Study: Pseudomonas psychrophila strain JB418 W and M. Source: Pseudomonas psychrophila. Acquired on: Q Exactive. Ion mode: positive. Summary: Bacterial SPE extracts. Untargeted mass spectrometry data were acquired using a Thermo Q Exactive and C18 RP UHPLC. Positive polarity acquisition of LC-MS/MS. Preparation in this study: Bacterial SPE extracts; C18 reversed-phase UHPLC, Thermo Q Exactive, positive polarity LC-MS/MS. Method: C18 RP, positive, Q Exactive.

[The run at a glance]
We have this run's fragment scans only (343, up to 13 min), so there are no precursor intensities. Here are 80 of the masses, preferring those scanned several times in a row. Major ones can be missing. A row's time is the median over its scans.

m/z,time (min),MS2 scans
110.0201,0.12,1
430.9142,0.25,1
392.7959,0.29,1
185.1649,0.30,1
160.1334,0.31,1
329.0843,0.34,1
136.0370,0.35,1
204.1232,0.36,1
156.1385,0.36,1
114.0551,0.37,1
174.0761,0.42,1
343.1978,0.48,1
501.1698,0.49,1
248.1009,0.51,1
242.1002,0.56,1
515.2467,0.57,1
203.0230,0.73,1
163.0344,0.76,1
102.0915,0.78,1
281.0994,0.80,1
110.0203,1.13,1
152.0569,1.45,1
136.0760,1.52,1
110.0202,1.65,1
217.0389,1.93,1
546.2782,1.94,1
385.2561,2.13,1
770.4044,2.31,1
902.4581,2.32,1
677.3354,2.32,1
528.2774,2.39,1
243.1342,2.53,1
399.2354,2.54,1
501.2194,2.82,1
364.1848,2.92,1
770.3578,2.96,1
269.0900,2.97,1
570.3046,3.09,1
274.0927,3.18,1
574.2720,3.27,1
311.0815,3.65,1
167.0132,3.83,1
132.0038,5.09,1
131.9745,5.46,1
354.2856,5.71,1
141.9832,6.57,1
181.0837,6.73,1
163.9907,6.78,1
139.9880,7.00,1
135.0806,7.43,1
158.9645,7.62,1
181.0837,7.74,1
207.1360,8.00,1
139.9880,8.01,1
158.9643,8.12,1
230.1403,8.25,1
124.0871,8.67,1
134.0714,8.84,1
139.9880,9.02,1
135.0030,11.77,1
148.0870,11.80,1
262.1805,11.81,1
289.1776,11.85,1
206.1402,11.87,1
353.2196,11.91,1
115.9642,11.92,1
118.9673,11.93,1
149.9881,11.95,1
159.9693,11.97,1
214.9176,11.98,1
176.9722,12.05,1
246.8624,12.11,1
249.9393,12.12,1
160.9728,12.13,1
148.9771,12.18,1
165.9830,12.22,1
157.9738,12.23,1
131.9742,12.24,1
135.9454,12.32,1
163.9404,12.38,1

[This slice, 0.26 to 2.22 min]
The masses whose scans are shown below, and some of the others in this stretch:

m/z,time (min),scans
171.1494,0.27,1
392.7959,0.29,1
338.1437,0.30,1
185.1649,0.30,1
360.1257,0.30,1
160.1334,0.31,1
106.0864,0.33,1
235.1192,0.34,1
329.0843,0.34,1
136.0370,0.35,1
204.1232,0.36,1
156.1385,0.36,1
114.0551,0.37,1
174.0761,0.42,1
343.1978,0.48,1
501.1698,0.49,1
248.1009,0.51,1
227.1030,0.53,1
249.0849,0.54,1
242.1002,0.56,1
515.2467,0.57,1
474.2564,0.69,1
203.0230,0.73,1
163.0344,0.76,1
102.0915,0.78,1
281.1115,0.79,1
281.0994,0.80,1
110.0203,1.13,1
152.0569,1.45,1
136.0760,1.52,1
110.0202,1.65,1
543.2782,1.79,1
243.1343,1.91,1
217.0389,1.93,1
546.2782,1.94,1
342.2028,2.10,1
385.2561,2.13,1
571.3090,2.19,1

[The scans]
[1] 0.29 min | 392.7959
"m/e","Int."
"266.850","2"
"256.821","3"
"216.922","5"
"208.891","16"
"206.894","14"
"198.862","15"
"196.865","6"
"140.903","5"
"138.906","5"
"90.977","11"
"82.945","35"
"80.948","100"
Likely inorganic or metal-containing ion. Confidence 0.80.

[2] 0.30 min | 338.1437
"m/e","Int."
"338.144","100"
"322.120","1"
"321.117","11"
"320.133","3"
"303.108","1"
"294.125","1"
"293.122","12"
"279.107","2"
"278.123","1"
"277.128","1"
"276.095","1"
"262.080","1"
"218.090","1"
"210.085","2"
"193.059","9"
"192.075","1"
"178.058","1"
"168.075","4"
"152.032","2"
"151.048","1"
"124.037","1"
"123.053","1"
Likely N2-Acetyl-glutaminyl-glutamamide, CC(=O)NC(CCC(N)=O)C(=O)NC(CCC(N)=O)C(N)=O or a close isomer (C12H21N5O5, [M+Na]+). Confidence 0.77.
Assigned peaks:
- 338.144 C12H21N5NaO5+ precursor
- 321.117 C12H18N4NaO5+ (loss of NH3)
- 320.133 C12H19N5NaO4+ (loss of H2O)
- 293.122 C11H18N4NaO4+ (loss of CH3NO)
- 279.107 C10H16N4NaO4+ (loss of C2H5NO)
- 278.123 C10H17N5NaO3+ (loss of C2H4O2)
- 277.128 C11H18N4NaO3+ (loss of CH3NO2)
- 262.080 C10H13N3NaO4+ (loss of C2H8N2O)
- 218.090 C9H13N3NaO2+
- 210.085 C7H13N3NaO3+
- 193.059 C7H10N2NaO3+
- 192.075 C7H11N3NaO2+
- 178.058 C6H9N3NaO2+
- 168.075 C5H11N3NaO2+
- 152.032 C5H7NNaO3+
- 151.048 C5H8N2NaO2+
- 124.037 C4H7NNaO2+
- 123.053 C4H8N2NaO+

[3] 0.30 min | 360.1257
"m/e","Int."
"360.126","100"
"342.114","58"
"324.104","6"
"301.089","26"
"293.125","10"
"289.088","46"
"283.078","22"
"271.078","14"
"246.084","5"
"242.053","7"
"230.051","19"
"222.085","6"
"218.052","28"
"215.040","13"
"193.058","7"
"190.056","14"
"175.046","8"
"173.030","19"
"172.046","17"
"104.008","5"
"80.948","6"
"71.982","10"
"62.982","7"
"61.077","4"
Comes out with scan 2, and the two masses fit one molecule, C12H21N5O5, as [M+Na]+ there and [M+2Na-H]+ here. Without that clue: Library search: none. No formula scored well. Neutral losses: H2O to 342.114, 2 H2O to 324.104. Low-mass fragments fit 61.077 C2H9N2+.

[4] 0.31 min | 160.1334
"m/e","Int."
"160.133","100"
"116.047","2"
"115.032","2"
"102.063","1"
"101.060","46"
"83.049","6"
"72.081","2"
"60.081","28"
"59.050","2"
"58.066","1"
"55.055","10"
The ion is C8H18NO2+. Confidence 1.00.
Assigned peaks:
- 160.133 C8H18NO2+ precursor
- 101.060 C5H9O2+ (loss of C3H9N)
- 83.049 C5H7O+
- 60.081 C3H10N+
- 59.050 C3H7O+
- 55.055 C4H7+

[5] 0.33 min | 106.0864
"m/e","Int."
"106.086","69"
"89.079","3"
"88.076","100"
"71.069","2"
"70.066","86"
Diethanolamine, C4H11NO2, [M+H]+, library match (level 2). SMILES OCCNCCO.
Assigned peaks:
- 106.086 C4H12NO2+ precursor
- 88.076 C4H10NO+ (loss of H2O)
- 70.066 C4H8N+ (loss of 2 H2O)

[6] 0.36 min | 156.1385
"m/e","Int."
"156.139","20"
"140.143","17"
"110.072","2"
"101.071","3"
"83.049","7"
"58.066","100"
The ion is C9H18NO+. Confidence 1.00.
Assigned peaks:
- 156.139 C9H18NO+ precursor
- 83.049 C5H7O+ (loss of C4H11N)
- 58.066 C3H8N+ (loss of C6H10O)

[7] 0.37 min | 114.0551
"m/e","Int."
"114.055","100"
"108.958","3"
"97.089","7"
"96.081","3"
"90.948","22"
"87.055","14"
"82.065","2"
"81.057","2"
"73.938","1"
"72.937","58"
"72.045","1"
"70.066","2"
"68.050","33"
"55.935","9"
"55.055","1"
Best ion formula, uncertain: C5H8NO2+.

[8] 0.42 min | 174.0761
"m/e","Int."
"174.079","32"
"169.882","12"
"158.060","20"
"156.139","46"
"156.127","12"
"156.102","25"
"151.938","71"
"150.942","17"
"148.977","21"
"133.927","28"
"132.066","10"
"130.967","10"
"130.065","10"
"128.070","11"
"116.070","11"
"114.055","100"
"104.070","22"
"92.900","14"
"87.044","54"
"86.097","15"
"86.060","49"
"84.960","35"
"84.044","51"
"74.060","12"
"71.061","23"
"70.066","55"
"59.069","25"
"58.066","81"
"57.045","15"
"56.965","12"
The ion is C7H12NO4+. Confidence 1.00.
Assigned peaks:
- 132.066 C5H10NO3+ (loss of C2H2O)
- 128.070 C6H10NO2+ (loss of CH2O2)
- 116.070 C5H10NO2+ (loss of C2H2O2)
- 114.055 C5H8NO2+ (loss of C2H4O2)
- 104.070 C4H10NO2+ (loss of C3H2O2)
- 87.044 C4H7O2+ (loss of C3H5NO2)
- 86.097 C5H12N+ (loss of C2O4)
- 86.060 C4H8NO+ (loss of C3H4O3)
- 84.044 C4H6NO+ (loss of C3H6O3)
- 74.060 C3H8NO+
- 70.066 C4H8N+
- 58.066 C3H8N+

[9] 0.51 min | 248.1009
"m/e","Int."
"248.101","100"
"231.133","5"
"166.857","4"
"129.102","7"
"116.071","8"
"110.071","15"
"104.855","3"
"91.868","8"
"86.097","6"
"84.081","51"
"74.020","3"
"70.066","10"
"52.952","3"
The ion is C10H15N3NaO3+. Another ion of the same compound would help confirm this. Confidence 0.92.
Assigned peaks:
- 248.101 C10H15N3NaO3+ precursor
- 129.102 C6H13N2O+
- 116.071 C5H10NO2+
- 110.071 C5H8N3+
- 86.097 C5H12N+
- 84.081 C5H10N+
- 70.066 C4H8N+

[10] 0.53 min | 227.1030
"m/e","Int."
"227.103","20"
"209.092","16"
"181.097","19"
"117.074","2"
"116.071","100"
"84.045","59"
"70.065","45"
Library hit: PyroGlu-Pro; C10H14N2O4; [M+H]+; O=C1CCC(C(=O)N2CCCC2C(=O)O)N1. No standard was run, so an isomer is possible.
Assigned peaks:
- 227.103 C10H15N2O4+ precursor
- 209.092 C10H13N2O3+ (loss of H2O)
- 181.097 C9H13N2O2+ (loss of CH2O2)
- 116.071 C5H10NO2+
- 84.045 C4H6NO+
- 70.065 C4H8N+ pyrrolinium (proline/pyrrolidine immonium)

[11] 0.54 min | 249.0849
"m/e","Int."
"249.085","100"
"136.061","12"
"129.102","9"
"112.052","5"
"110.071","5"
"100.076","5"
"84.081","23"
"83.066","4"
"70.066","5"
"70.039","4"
Comes out with scan 10, and together they fit one molecule, C10H14N2O4, as [M+H]+ there and [M+Na]+ here. [M+Na]+ of C10H14N2O4; a weak lead is PyroGlu-Pro, O=C1CCC(C(=O)N2CCCC2C(=O)O)N1 or something close to it. Another ion of the same compound would help confirm this. Confidence 0.54.
Assigned peaks:
- 249.085 C10H14N2NaO4+ precursor
- 136.061 C4H10NO4+
- 129.102 C6H13N2O+
- 100.076 C5H10NO+
- 84.081 C5H10N+
- 70.066 C4H8N+

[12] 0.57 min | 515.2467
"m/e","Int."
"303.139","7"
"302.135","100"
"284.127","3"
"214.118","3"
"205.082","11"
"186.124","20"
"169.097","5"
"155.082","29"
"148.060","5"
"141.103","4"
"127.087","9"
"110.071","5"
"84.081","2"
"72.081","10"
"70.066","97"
Ion C21H35N6O9+, likely [M+H]+ of C21H34N6O9; structure open. Confidence 0.99. Class: Carboxylic acids and derivatives.
Assigned peaks:
- 302.135 C12H20N3O6+
- 205.082 C7H13N2O5+
- 186.124 C8H16N3O2+
- 169.097 C8H13N2O2+
- 155.082 C7H11N2O2+
- 148.060 C5H10NO4+
- 141.103 C7H13N2O+
- 127.087 C6H11N2O+
- 110.071 C5H8N3+
- 72.081 C4H10N+
- 70.066 C4H8N+
Ranked candidates for C21H34N6O9 [M+H]+:
- CC(C)C(NC(=O)C(N)CC(N)=O)C(=O)N1CCCC1C(=O)NCC(=O)NC(CCC(=O)O)C(=O)O (in silico), p=21%
- not listed, p=79%

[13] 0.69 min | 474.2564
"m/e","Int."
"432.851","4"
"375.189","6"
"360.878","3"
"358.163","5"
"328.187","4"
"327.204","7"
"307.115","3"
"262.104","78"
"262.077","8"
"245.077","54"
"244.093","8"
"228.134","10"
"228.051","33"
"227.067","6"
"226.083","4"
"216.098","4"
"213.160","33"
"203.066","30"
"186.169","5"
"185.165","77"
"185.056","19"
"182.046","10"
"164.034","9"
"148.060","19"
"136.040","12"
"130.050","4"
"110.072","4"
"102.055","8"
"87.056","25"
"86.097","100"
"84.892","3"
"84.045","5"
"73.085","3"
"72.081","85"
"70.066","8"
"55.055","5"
Ion C20H36N5O8+, likely [M+H]+ of C20H35N5O8; structure open. Confidence 1.00.
Assigned peaks:
- 375.189 C15H27N4O7+ (loss of C5H9NO)
- 328.187 C15H26N3O5+
- 262.104 C9H16N3O6+
- 245.077 C9H13N2O6+
- 244.093 C9H14N3O5+
- 228.134 C10H18N3O3+
- 228.051 C9H10NO6+
- 227.067 C9H11N2O5+
- 226.083 C9H12N3O4+
- 216.098 C8H14N3O4+
- 213.160 C11H21N2O2+
- 203.066 C7H11N2O5+
- 185.165 C10H21N2O+
- 185.056 C7H9N2O4+
- 164.034 C8H6NO3+
- 148.060 C5H10NO4+
- 136.040 C7H6NO2+
- 130.050 C5H8NO3+
- 102.055 C4H8NO2+
- 87.056 C3H7N2O+
- 86.097 C5H12N+
- 84.045 C4H6NO+
- 72.081 C4H10N+
- 70.066 C4H8N+
- 55.055 C4H7+
Ranked candidates for C20H35N5O8 [M+H]+:
- CC(C)CC(NC(=O)C(N)C(C)C)C(=O)NC(CC(N)=O)C(=O)NC(CCC(=O)O)C(=O)O (in silico), p=13%
- not listed, p=87%

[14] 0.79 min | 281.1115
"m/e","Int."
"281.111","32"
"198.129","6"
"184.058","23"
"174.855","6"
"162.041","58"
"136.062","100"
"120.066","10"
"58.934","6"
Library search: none. No formula scored well. Low-mass fragments fit 162.041 C6H4N5O+, 136.062 C5H6N5+, 120.066 C4H10NO3+. Commonly read as 136.062 (protonated adenine), though other structures fit.

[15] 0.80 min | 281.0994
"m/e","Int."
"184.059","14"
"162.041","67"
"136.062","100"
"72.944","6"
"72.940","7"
Best ion formula, uncertain: C10H13N6O4+. Confidence 0.68.
Assigned peaks:
- 184.059 C6H8N4O3+•
- 162.041 C6H4N5O+
- 136.062 C5H6N5+
Ranked candidates for C10H12N6O4 [M+H]+:
- 3-hydroxy-2-(7H-purin-6-ylcarbamoylamino)butanoic acid, CC(O)C(NC(=O)Nc1ncnc2nc[nH]c12)C(=O)O, p=12%
- 3-hydroxy-2-(7H-purin-2-ylcarbamoylamino)butanoic acid, CC(O)C(NC(=O)Nc1ncc2[nH]cnc2n1)C(=O)O, p=4%
- not listed, p=84%

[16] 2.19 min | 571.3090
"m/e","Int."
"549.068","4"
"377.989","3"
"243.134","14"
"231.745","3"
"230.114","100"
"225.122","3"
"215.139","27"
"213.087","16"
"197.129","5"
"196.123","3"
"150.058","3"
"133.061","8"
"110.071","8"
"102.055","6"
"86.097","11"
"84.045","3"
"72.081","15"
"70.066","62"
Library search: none. Candidate ion formulas, none certain: C25H43N6O9+, score 0.23. Low-mass fragments fit 110.071 C5H8N3+, 102.055 C4H8NO2+, 86.097 C5H12N+, 72.081 C4H10N+, 70.066 C4H8N+. Commonly read as 70.066 (proline immonium), though other structures fit.

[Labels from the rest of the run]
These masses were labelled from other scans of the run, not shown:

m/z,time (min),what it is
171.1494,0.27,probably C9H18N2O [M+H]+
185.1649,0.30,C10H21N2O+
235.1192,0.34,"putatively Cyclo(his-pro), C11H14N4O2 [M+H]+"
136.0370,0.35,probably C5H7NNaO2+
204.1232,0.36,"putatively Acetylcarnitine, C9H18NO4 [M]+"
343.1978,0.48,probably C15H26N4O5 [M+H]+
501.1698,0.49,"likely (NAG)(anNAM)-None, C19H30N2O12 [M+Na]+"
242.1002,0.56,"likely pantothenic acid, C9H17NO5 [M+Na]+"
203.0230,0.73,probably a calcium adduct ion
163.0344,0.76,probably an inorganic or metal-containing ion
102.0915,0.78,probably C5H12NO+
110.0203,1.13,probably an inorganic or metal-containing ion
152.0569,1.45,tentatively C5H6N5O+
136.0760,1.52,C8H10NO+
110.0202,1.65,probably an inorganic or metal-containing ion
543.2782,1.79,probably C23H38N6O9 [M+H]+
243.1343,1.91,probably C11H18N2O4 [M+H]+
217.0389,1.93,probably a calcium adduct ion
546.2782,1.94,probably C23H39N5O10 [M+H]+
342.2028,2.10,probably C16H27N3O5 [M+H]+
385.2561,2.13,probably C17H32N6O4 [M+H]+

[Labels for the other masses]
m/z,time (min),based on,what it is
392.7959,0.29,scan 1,probably an inorganic or metal-containing ion
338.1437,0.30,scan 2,"likely N2-Acetyl-glutaminyl-glutamamide or an isomer, C12H21N5O5 [M+Na]+"
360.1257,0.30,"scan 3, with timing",probably [M+2Na-H]+ of the molecule that gives 338.1437 (likely N2-Acetyl-glutaminyl-glutamamide or an isomer)
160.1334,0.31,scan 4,C8H18NO2+
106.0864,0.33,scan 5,"putatively Diethanolamine, C4H11NO2 [M+H]+, usually a lab contaminant"
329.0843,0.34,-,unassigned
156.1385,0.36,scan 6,C9H18NO+
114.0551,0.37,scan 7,tentatively C5H8NO2+
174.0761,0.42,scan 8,C7H12NO4+
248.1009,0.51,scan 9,probably C10H15N3NaO3+
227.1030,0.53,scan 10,"putatively PyroGlu-Pro, C10H14N2O4 [M+H]+"
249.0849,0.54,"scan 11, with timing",probably [M+Na]+ of the molecule that gives 227.1030 (putatively PyroGlu-Pro)
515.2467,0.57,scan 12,probably C21H34N6O9 [M+H]+
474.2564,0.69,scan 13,probably C20H35N5O8 [M+H]+
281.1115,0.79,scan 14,unassigned
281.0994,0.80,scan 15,tentatively C10H13N6O4+
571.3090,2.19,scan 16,unassigned

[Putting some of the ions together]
- At 0.30 min, 2 masses probably come from one molecule, likely N2-Acetyl-glutaminyl-glutamamide or an isomer (C12H21N5O5): 338.1437 [M+Na]+ and 360.1257 [M+2Na-H]+.
- At 0.53 min, 2 masses probably come from one molecule, putatively PyroGlu-Pro (C10H14N2O4): 227.1030 [M+H]+ and 249.0849 [M+Na]+.